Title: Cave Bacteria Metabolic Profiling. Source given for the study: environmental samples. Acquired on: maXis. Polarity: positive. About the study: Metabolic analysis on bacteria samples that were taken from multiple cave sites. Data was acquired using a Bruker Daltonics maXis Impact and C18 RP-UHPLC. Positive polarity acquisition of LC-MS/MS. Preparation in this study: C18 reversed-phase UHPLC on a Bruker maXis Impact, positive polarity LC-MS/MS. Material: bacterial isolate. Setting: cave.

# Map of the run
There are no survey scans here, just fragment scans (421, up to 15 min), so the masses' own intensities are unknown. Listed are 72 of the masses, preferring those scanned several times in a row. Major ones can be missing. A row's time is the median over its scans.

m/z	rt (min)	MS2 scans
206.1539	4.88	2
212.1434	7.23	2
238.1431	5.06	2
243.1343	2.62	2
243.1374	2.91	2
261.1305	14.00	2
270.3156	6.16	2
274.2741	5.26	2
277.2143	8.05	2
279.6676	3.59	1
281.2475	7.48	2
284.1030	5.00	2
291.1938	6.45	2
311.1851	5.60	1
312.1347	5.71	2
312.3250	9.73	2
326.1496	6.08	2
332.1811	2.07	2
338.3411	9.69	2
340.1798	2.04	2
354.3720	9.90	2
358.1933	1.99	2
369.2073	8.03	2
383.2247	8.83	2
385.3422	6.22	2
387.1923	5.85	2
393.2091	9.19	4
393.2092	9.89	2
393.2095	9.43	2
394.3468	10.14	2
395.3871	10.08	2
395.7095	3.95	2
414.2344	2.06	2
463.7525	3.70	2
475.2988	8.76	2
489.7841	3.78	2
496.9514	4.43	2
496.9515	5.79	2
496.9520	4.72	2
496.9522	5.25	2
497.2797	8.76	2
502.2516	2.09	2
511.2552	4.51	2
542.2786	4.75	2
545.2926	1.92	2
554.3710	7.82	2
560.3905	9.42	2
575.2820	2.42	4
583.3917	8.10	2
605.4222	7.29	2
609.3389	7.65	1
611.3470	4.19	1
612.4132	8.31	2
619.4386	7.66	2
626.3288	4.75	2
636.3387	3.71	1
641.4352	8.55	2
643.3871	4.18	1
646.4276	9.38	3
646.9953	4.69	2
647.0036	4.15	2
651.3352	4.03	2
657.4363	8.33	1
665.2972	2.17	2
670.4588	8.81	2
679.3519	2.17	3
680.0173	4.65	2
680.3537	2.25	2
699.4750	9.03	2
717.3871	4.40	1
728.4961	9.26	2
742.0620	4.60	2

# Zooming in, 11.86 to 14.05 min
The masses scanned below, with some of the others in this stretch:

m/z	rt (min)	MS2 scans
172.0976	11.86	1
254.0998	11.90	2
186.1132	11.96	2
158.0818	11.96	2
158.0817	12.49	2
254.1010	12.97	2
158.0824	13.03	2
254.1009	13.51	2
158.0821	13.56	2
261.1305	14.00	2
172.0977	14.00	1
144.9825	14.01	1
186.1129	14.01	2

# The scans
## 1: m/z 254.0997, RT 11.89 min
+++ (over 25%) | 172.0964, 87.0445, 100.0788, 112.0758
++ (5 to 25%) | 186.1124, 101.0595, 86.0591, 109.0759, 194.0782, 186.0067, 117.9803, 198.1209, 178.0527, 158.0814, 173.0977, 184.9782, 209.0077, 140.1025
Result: Tentatively 2-[acetyl(2-acetyloxyethyl)amino]ethyl acetate, CC(=O)OCCN(CCOC(C)=O)C(C)=O (C10H17NO5, [M+Na]+).
Possible structures for C10H17NO5 [M+Na]+ (probability): 58% 2-[acetyl(2-acetyloxyethyl)amino]ethyl acetate, CC(=O)OCCN(CCOC(C)=O)C(C)=O; 42% other
Peaks: 194.0782 C8H13NNaO3+ (C2H4O2 lost); 158.0814 C7H12NO3+ (C3H5NaO2 lost); 112.0758 C6H10NO+; 101.0595 C5H9O2+; 87.0445 C4H7O2+; 86.0591 C4H8NO+

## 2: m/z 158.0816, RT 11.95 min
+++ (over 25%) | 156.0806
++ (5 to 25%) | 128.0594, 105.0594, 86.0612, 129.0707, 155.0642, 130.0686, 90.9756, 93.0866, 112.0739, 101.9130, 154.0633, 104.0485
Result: Best ion formula, uncertain: C7H12NO3+. This scan alone may not settle the call. Some main peaks are unassigned, so the spectrum may be mixed.

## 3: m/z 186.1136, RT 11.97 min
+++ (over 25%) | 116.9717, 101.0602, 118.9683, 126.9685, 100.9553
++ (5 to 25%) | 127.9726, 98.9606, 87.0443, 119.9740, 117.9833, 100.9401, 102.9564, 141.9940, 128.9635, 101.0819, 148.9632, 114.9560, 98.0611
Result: Best ion formula, uncertain: C9H16NO3+. The call may need more than this one scan. Some main peaks are unassigned, so the spectrum may be mixed.

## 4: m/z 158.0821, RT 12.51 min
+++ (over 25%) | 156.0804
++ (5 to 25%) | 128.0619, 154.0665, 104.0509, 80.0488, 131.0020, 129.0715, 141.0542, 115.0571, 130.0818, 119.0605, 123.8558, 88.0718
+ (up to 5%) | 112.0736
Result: Best ion formula, uncertain: C7H12NO3+. This scan alone may not settle the call. Some main peaks are unassigned, so the spectrum may be mixed.

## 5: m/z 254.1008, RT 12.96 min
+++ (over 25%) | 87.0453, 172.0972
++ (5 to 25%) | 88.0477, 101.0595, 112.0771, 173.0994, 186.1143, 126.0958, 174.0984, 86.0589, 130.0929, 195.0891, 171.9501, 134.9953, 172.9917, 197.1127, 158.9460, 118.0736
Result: Tentatively 2-[acetyl(2-acetyloxyethyl)amino]ethyl acetate, CC(=O)OCCN(CCOC(C)=O)C(C)=O (C10H17NO5, [M+Na]+).
Possible structures for C10H17NO5 [M+Na]+ (probability): 60% 2-[acetyl(2-acetyloxyethyl)amino]ethyl acetate, CC(=O)OCCN(CCOC(C)=O)C(C)=O; 40% other
Peaks: 186.1143 C9H16NO3+ (CHNaO2 lost); 172.0972 C8H14NO3+ (C2H3NaO2 lost); 112.0771 C6H10NO+; 101.0595 C5H9O2+; 87.0453 C4H7O2+; 86.0589 C4H8NO+

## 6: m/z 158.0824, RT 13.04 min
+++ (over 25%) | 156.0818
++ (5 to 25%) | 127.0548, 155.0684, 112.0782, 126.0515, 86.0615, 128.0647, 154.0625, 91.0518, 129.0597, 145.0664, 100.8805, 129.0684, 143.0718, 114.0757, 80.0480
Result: Best ion formula, uncertain: C7H12NO3+. This scan alone may not settle the call. Some main peaks are unassigned, so the spectrum may be mixed.

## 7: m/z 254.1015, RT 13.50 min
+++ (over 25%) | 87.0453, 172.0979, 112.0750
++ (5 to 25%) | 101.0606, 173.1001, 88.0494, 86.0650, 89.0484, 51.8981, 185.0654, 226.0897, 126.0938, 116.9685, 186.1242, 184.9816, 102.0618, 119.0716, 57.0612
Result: Likely formula C10H17NO5 ([M+Na]+, ion C10H17NNaO5+). Likely class: Carboxylic acids and derivatives. This scan alone may not settle the call.
Possible structures for C10H17NO5 [M+Na]+ (probability): 37% 2-[acetyl(2-acetyloxyethyl)amino]ethyl acetate, CC(=O)OCCN(CCOC(C)=O)C(C)=O; 63% other
Peaks: 172.0979 C8H14NO3+ (C2H3NaO2 lost); 119.0716 C5H11O3+; 101.0606 C5H9O2+; 87.0453 C4H7O2+

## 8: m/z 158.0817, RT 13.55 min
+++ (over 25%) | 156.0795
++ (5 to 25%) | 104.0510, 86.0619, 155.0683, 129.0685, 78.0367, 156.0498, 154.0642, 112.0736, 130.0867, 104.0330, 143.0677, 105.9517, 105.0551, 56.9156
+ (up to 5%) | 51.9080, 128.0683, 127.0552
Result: Best ion formula, uncertain: C7H12NO3+. Some main peaks are unassigned, so the spectrum may be mixed.

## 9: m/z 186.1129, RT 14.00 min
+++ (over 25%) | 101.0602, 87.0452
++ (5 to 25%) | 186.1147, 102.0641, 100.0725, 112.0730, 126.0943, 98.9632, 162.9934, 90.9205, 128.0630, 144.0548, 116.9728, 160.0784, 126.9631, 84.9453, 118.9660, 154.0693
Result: Best ion formula, uncertain: C9H16NO3+.
Peaks: 186.1147 C9H16NO3+ (precursor); 101.0602 C5H9O2+ (C4H7NO lost); 87.0452 C4H7O2+ (C5H9NO lost)

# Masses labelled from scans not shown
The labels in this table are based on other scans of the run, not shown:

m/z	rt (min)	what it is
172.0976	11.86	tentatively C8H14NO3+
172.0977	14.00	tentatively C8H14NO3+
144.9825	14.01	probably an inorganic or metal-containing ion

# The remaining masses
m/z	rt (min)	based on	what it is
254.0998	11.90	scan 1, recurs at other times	tentatively 2-[acetyl(2-acetyloxyethyl)amino]ethyl acetate, C10H17NO5 [M+Na]+, usually a lab contaminant (perhaps background, or a peak's tail)
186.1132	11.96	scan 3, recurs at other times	tentatively C9H16NO3+ (the spectrum may be mixed) (perhaps background, or a peak's tail)
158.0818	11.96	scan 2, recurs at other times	tentatively C7H12NO3+ (the spectrum may be mixed) (perhaps background, or a peak's tail)
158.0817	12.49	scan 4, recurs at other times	tentatively C7H12NO3+ (the spectrum may be mixed) (perhaps background, or a peak's tail)
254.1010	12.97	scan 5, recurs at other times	tentatively 2-[acetyl(2-acetyloxyethyl)amino]ethyl acetate, C10H17NO5 [M+Na]+, usually a lab contaminant (perhaps background, or a peak's tail)
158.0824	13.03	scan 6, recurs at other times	tentatively C7H12NO3+ (the spectrum may be mixed) (perhaps background, or a peak's tail)
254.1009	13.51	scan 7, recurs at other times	probably C10H17NO5 [M+Na]+ (perhaps background, or a peak's tail)
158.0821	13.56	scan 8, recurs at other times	tentatively C7H12NO3+ (the spectrum may be mixed) (perhaps background, or a peak's tail)
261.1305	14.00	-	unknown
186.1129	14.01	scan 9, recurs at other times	tentatively C9H16NO3+ (perhaps background, or a peak's tail)